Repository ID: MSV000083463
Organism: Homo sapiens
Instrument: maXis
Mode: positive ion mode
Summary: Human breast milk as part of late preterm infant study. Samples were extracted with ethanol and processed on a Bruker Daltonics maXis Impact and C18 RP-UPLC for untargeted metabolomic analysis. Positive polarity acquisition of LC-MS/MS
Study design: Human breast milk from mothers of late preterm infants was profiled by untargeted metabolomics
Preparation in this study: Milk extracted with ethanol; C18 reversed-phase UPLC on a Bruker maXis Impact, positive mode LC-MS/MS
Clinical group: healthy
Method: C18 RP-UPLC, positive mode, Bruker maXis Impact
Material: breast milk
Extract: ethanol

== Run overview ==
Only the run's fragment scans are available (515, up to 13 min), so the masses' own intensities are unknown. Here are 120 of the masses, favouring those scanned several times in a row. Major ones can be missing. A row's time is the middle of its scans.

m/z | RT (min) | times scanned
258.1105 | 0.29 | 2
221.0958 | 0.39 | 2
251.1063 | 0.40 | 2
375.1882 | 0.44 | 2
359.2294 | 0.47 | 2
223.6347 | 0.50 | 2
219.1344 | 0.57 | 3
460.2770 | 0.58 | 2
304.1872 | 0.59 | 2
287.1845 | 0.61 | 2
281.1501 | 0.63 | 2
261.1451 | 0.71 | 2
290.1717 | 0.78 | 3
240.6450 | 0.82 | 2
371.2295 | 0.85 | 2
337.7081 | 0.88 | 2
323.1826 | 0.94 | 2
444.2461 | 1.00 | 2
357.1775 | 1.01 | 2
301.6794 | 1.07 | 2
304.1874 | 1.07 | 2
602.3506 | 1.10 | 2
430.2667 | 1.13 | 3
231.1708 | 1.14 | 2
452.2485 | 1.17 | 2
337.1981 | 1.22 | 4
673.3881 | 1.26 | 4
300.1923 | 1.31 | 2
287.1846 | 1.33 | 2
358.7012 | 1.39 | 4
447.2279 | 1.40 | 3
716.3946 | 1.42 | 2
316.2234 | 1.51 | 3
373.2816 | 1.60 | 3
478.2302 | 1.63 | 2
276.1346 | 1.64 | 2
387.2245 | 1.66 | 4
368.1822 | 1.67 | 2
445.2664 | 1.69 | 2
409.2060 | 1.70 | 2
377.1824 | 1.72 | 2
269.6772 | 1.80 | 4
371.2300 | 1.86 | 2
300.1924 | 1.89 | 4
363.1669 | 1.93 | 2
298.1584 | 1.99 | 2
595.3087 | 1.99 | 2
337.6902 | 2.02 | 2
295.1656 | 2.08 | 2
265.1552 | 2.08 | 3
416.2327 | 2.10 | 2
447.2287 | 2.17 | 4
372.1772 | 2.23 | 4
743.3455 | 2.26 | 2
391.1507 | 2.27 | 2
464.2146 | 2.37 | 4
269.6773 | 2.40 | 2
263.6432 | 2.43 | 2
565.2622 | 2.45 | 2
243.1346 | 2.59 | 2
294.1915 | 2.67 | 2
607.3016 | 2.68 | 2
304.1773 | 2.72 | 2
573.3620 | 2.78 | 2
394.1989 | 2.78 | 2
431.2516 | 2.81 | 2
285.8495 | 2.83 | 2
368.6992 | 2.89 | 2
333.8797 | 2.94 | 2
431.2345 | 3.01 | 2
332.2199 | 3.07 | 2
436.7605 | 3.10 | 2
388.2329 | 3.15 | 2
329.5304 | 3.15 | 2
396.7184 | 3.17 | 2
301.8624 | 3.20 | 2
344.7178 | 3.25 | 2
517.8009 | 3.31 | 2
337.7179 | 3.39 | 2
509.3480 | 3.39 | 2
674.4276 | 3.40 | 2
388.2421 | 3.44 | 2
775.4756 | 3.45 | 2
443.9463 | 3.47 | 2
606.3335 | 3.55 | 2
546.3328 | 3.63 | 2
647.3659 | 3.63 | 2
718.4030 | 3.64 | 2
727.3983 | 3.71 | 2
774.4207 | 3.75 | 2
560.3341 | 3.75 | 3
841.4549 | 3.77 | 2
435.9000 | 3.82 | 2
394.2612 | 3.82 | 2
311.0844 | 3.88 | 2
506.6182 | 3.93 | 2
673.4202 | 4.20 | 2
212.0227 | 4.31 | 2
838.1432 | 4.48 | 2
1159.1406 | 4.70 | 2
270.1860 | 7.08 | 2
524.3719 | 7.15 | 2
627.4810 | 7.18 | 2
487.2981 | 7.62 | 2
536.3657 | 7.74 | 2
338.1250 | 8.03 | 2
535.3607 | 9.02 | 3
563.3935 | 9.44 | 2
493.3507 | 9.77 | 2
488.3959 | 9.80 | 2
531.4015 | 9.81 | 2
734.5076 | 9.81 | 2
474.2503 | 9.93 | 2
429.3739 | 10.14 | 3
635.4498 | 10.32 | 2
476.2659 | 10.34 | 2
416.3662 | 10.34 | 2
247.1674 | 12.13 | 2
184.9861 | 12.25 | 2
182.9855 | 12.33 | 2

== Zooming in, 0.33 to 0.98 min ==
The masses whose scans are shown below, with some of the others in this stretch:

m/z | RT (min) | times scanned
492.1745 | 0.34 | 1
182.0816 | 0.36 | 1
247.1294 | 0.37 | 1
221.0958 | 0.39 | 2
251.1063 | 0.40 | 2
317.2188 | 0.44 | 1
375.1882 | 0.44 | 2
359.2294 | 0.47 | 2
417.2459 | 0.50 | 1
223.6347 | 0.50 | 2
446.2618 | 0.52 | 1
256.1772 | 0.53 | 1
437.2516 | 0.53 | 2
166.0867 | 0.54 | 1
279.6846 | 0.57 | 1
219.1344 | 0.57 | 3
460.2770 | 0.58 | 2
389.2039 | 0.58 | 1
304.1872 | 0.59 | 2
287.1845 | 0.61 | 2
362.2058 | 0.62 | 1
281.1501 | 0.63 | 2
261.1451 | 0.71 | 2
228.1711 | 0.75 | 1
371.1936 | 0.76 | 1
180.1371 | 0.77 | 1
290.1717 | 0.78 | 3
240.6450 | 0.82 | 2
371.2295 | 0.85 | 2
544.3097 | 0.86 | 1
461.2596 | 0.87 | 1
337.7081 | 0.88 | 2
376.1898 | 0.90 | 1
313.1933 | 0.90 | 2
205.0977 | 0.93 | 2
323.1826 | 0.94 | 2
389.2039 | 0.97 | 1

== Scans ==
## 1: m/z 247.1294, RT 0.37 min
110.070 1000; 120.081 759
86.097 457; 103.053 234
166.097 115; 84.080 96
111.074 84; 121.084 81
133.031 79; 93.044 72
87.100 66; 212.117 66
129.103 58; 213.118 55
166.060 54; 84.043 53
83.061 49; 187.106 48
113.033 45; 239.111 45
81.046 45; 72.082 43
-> Ion formula probably C10H19N2O5+. The call may need more than this one scan.

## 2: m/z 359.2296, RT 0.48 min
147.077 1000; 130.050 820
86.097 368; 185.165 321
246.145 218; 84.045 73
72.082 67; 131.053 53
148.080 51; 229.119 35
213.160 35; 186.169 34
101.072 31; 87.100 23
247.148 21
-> C16H31N4O5+; most likely C16H30N4O5 as [M+H]+. No structure assigned. Likely class: Polypeptides.
Chance of each structure for C16H30N4O5 [M+H]+: 0.21 Val-Leu-Gln, CC(C)CC(NC(=O)C(N)C(C)C)C(=O)NC(CCC(N)=O)C(=O)O; 0.12 Val-Ile-Gln, CCC(C)C(NC(=O)C(N)C(C)C)C(=O)NC(CCC(N)=O)C(=O)O; 0.67 something else
Peak formulas, by exact mass: 72.082 = C4H10N+; 84.045 = C4H6NO+; 86.097 = C5H12N+; 130.050 = C5H8NO3+; 147.077 = C5H11N2O3+; 185.165 = C10H21N2O+ (C6H10N2O4 lost); 246.145 = C10H20N3O4+ (C6H11NO lost)

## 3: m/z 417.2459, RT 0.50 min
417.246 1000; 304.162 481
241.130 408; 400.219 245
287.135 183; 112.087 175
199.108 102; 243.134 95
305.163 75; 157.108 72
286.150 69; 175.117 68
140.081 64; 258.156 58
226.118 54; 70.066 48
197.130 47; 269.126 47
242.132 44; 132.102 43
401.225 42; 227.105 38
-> [M+H]+ of C17H32N6O6; a weak lead is Arg-Glu-Ile, CCC(C)C(NC(=O)C(CCC(=O)O)NC(=O)C(N)CCCN=C(N)N)C(=O)O or something close to it. Likely class: Polypeptides.
Chance of each structure for C17H32N6O6 [M+H]+: 0.16 Arg-Glu-Ile, CCC(C)C(NC(=O)C(CCC(=O)O)NC(=O)C(N)CCCN=C(N)N)C(=O)O; 0.10 Arg-Glu-Leu, CC(C)CC(NC(=O)C(CCC(=O)O)NC(=O)C(N)CCCN=C(N)N)C(=O)O; 0.74 something else
Peak formulas, by exact mass: 70.066 = C4H8N+; 112.087 = C5H10N3+; 132.102 = C6H14NO2+; 157.108 = C6H13N4O+; 199.108 = C9H15N2O3+; 226.118 = C10H16N3O3+ (C7H17N3O3 lost); 227.105 = C11H11N6+; 241.130 = C10H17N4O3+ (C7H16N2O3 lost); 258.156 = C10H20N5O3+ (C7H13NO3 lost); 269.126 = C11H17N4O4+ (C6H16N2O2 lost); 286.150 = C11H20N5O4+ (C6H13NO2 lost); 287.135 = C11H19N4O5+ (C6H14N2O lost); 304.162 = C11H22N5O5+ (C6H11NO lost); 400.219 = C17H30N5O6+ (NH3 lost); 417.246 = C17H33N6O6+ (precursor)

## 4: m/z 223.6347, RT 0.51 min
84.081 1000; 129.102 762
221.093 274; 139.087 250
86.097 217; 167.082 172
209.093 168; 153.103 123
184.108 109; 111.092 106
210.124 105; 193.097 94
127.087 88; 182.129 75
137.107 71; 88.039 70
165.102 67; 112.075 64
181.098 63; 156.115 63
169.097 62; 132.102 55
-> Formula: undetermined. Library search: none.

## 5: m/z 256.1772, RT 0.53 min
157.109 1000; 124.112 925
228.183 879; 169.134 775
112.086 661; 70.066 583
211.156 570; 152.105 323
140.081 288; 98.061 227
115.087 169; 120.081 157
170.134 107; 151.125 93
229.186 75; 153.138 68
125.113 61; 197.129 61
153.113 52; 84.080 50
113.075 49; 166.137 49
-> Ion formula probably C11H22N5O2+.
Peak formulas, by exact mass: 70.066 = C4H8N+ (C7H14N4O2 lost); 84.080 = C5H10N+ (C6H12N4O2 lost); 98.061 = C5H8NO+ (C6H14N4O lost); 112.086 = C5H10N3+ (C6H12N2O2 lost); 115.087 = C5H11N2O+ (C6H11N3O lost); 120.081 = C8H10N+ (C3H12N4O2 lost); 124.112 = C8H14N+ (C3H8N4O2 lost); 153.113 = C7H13N4+ (C4H9NO2 lost); 157.109 = C6H13N4O+ (C5H9NO lost); 169.134 = C9H17N2O+ (C2H5N3O lost); 197.129 = C10H17N2O2+ (CH5N3 lost); 211.156 = C10H19N4O+ (CH3NO lost); 228.183 = C10H22N5O+ (CO lost)

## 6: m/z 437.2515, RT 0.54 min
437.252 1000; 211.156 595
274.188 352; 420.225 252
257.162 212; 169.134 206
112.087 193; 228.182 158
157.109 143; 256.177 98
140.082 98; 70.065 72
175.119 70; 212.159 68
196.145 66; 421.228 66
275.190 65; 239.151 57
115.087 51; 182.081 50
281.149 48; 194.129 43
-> Losses from the precursor: NH3 to 420.225. Candidate ion formulas, none certain: C20H33N6O5+, score 0.57. If right, neutral C20H32N6O5, [M+H]+. Assuming C20H33N6O5+: assigned ions: 420.225 C20H30N5O5+, 281.149 C14H21N2O4+, 274.188 C11H24N5O3+, 257.162 C11H21N4O3+, 256.177 C11H22N5O2+, 239.151 C11H19N4O2+, 228.182 C10H22N5O+, 211.156 C10H19N4O+, 196.145 C10H18N3O+, 194.129 C10H16N3O+, 182.081 C9H12NO3+, 175.119 C6H15N4O2+, 169.134 C9H17N2O+, 157.109 C6H13N4O+, 140.082 C6H10N3O+, 115.087 C5H11N2O+, 112.087 C5H10N3+, 70.065 C4H8N+. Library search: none.

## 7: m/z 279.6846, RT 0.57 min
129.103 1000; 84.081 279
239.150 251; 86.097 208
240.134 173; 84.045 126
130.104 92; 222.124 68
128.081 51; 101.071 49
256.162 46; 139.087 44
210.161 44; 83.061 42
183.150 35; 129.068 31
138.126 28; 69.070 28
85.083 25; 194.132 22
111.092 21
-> Formula: undetermined. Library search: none.

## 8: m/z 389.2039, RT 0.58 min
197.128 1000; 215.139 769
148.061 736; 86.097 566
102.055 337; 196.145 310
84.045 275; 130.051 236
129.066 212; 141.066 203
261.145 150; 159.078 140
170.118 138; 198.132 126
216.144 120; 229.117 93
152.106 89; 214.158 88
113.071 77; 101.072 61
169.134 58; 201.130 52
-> [M+H]+ of C16H28N4O7; a weak lead is Gln-Leu-Glu, CC(C)CC(NC(=O)C(N)CCC(N)=O)C(=O)NC(CCC(=O)O)C(=O)O or something close to it. This scan alone may not settle the call.
Chance of each structure for C16H28N4O7 [M+H]+: 0.37 Gln-Leu-Glu, CC(C)CC(NC(=O)C(N)CCC(N)=O)C(=O)NC(CCC(=O)O)C(=O)O; 0.04 Gln-Ile-Glu, CCC(C)C(NC(=O)C(N)CCC(N)=O)C(=O)NC(CCC(=O)O)C(=O)O; 0.59 something else
Peak formulas, by exact mass: 84.045 = C4H6NO+; 86.097 = C5H12N+; 101.072 = C4H9N2O+; 102.055 = C4H8NO2+; 113.071 = C5H9N2O+; 129.066 = C5H9N2O2+; 130.051 = C5H8NO3+; 141.066 = C6H9N2O2+; 148.061 = C5H10NO4+; 152.106 = C9H14NO+; 169.134 = C9H17N2O+; 170.118 = C9H16NO2+; 196.145 = C10H18N3O+ (C6H11NO6 lost); 197.128 = C10H17N2O2+ (C6H12N2O5 lost); 215.139 = C10H19N2O3+ (C6H10N2O4 lost); 261.145 = C11H21N2O5+ (C5H8N2O2 lost)

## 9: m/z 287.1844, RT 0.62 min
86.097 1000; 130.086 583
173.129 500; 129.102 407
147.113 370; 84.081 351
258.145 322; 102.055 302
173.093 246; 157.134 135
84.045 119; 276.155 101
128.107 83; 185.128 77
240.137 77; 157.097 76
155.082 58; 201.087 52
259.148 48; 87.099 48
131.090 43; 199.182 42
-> By mass alone: 157.134 C8H17N2O+, 86.097 C5H12N+, 84.081 C5H10N+, 84.045 C4H6NO+. Candidate ion formulas, none certain: C11H23N6O3+, score 0.24. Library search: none.

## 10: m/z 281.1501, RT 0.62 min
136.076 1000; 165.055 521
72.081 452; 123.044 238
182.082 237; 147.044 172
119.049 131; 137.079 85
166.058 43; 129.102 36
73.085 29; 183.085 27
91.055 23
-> C14H21N2O4+; most likely C14H20N2O4 as [M+H]+. No structure assigned. Likely class: Carboxylic acids and derivatives.
Peak formulas, by exact mass: 72.081 = C4H10N+; 119.049 = C8H7O+ (C6H14N2O3 lost); 123.044 = C7H7O2+ (C7H14N2O2 lost); 136.076 = C8H10NO+ (C6H11NO3 lost); 147.044 = C9H7O2+ (C5H14N2O2 lost); 165.055 = C9H9O3+ (C5H12N2O lost); 182.082 = C9H12NO3+ (C5H9NO lost)

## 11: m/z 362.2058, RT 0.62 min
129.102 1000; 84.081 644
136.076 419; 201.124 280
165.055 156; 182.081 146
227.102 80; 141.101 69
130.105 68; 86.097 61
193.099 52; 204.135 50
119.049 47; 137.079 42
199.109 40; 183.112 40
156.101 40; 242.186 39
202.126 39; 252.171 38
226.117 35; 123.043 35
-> By mass alone: 136.076 C8H10NO+, 86.097 C5H12N+, 84.081 C5H10N+. Formula: undetermined. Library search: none.

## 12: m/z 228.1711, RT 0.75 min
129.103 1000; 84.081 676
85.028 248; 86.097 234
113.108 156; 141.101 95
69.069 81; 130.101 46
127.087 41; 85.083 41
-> Ion formula probably C11H22N3O2+. The call may need more than this one scan.
Peak formulas, by exact mass: 69.069 = C5H9+ (C6H13N3O2 lost); 84.081 = C5H10N+ (C6H12N2O2 lost); 85.028 = C4H5O2+ (C7H17N3 lost); 86.097 = C5H12N+ (C6H10N2O2 lost); 113.108 = C6H13N2+ (C5H9NO2 lost); 127.087 = C6H11N2O+ (C5H11NO lost)

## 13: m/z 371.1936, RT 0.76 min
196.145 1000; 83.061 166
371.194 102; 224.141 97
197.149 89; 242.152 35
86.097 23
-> Ion formula probably C16H27N4O6+.
Peak formulas, by exact mass: 83.061 = C4H7N2+; 196.145 = C10H18N3O+ (C6H9NO5 lost); 224.141 = C11H18N3O2+ (C5H9NO4 lost); 371.194 = C16H27N4O6+ (precursor)

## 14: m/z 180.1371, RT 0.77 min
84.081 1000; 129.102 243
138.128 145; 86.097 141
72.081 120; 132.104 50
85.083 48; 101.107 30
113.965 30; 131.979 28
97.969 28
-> By mass alone: 138.128 C9H16N+, 86.097 C5H12N+, 84.081 C5H10N+, 72.081 C4H10N+. Formula: undetermined. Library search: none.

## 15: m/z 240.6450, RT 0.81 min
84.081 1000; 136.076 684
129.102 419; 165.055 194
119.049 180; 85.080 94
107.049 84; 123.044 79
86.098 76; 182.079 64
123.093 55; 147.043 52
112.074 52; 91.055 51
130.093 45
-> Formula: undetermined. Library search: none.

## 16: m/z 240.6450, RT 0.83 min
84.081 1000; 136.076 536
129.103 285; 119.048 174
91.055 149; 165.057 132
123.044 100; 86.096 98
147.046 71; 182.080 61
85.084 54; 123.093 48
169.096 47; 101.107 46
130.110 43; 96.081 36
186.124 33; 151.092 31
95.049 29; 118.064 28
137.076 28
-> Formula: undetermined. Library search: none.

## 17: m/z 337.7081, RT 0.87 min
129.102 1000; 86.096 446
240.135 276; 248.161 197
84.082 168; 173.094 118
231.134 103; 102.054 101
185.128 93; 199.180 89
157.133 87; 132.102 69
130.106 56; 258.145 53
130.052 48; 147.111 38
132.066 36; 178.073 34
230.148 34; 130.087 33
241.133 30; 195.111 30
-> By mass alone: 102.054 C4H8NO2+, 86.096 C5H12N+, 84.082 C5H10N+. Formula: undetermined. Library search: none.

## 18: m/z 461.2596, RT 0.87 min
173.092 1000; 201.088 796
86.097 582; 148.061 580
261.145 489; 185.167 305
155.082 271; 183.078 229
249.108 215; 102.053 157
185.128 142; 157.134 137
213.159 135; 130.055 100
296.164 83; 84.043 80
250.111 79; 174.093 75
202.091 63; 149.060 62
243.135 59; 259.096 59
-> By mass alone: 173.092 C7H13N2O3+, 157.134 C8H17N2O+, 155.082 C7H11N2O2+, 86.097 C5H12N+. Formula: undetermined. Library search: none.

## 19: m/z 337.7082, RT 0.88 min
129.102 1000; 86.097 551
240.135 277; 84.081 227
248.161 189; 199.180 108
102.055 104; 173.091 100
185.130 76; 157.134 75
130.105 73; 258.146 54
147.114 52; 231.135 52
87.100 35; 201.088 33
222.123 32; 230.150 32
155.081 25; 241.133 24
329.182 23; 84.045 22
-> By mass alone: 102.055 C4H8NO2+, 86.097 C5H12N+, 84.081 C5H10N+. Formula: undetermined. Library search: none.

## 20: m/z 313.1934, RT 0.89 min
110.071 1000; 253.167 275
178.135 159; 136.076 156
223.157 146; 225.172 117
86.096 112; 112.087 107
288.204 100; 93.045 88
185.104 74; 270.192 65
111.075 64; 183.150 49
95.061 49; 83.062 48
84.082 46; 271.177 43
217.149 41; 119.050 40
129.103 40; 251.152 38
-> By mass alone: 112.087 C5H10N3+, 110.071 C5H8N3+, 93.045 C5H5N2+, 86.096 C5H12N+. Formula: undetermined. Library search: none.

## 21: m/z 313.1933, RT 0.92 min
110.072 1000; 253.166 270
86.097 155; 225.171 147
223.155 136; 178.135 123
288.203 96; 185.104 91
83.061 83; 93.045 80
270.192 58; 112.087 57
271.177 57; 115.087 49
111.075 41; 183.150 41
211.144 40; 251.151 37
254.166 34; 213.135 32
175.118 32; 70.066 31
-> By mass alone: 112.087 C5H10N3+, 93.045 C5H5N2+, 86.097 C5H12N+, 83.061 C4H7N2+. Formula: undetermined. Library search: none.

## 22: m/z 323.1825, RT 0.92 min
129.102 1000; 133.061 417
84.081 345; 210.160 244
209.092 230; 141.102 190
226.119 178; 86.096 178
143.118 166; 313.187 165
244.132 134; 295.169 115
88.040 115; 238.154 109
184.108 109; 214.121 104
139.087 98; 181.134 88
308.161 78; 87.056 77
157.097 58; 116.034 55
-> Losses from the precursor: C6H12O6 to 143.118. By mass alone: 116.034 C4H6NO3+, 88.040 C3H6NO2+, 87.056 C3H7N2O+, 86.096 C5H12N+, 84.081 C5H10N+. Formula: undetermined. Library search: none.

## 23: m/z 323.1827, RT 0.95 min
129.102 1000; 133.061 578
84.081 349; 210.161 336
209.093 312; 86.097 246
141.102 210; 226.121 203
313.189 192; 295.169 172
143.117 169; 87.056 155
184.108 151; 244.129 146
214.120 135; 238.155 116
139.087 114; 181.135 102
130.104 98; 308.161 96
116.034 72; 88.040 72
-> By mass alone: 116.034 C4H6NO3+, 88.040 C3H6NO2+, 87.056 C3H7N2O+, 86.097 C5H12N+, 84.081 C5H10N+. Formula: undetermined. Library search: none.

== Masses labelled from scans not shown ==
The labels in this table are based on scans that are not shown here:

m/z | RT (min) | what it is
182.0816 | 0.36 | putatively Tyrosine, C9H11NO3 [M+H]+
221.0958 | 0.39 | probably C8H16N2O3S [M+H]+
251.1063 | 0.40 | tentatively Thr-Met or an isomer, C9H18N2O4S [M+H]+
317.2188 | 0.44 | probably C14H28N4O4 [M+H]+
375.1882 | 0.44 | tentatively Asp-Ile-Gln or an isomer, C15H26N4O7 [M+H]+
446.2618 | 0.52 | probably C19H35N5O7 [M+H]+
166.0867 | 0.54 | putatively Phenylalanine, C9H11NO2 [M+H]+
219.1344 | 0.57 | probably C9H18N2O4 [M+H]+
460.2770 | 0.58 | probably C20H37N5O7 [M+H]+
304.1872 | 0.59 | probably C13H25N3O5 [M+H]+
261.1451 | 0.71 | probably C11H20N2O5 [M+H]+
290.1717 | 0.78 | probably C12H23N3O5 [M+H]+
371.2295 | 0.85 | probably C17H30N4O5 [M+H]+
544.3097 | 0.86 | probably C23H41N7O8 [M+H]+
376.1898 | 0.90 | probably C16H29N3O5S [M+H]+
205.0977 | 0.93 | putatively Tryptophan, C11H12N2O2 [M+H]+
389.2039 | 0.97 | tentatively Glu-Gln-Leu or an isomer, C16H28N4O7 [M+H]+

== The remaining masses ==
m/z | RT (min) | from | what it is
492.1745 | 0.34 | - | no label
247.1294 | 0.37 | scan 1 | tentatively C10H19N2O5+
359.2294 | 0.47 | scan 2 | probably C16H30N4O5 [M+H]+
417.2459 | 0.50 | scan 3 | tentatively Arg-Glu-Ile or an isomer, C17H32N6O6 [M+H]+
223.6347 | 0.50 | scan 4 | no label
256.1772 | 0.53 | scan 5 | tentatively C11H22N5O2+
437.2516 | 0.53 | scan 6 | no label
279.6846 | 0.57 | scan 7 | no label
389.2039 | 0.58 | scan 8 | tentatively Gln-Leu-Glu or an isomer, C16H28N4O7 [M+H]+
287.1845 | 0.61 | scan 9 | no label
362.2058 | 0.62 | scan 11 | no label
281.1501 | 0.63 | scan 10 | probably C14H20N2O4 [M+H]+
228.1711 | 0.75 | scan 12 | tentatively C11H22N3O2+
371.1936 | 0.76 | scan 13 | tentatively C16H27N4O6+
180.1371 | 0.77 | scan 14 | no label
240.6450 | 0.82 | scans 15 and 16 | no label
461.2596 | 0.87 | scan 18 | no label
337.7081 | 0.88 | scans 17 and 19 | no label
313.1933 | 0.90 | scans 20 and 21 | no label
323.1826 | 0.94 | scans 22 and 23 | no label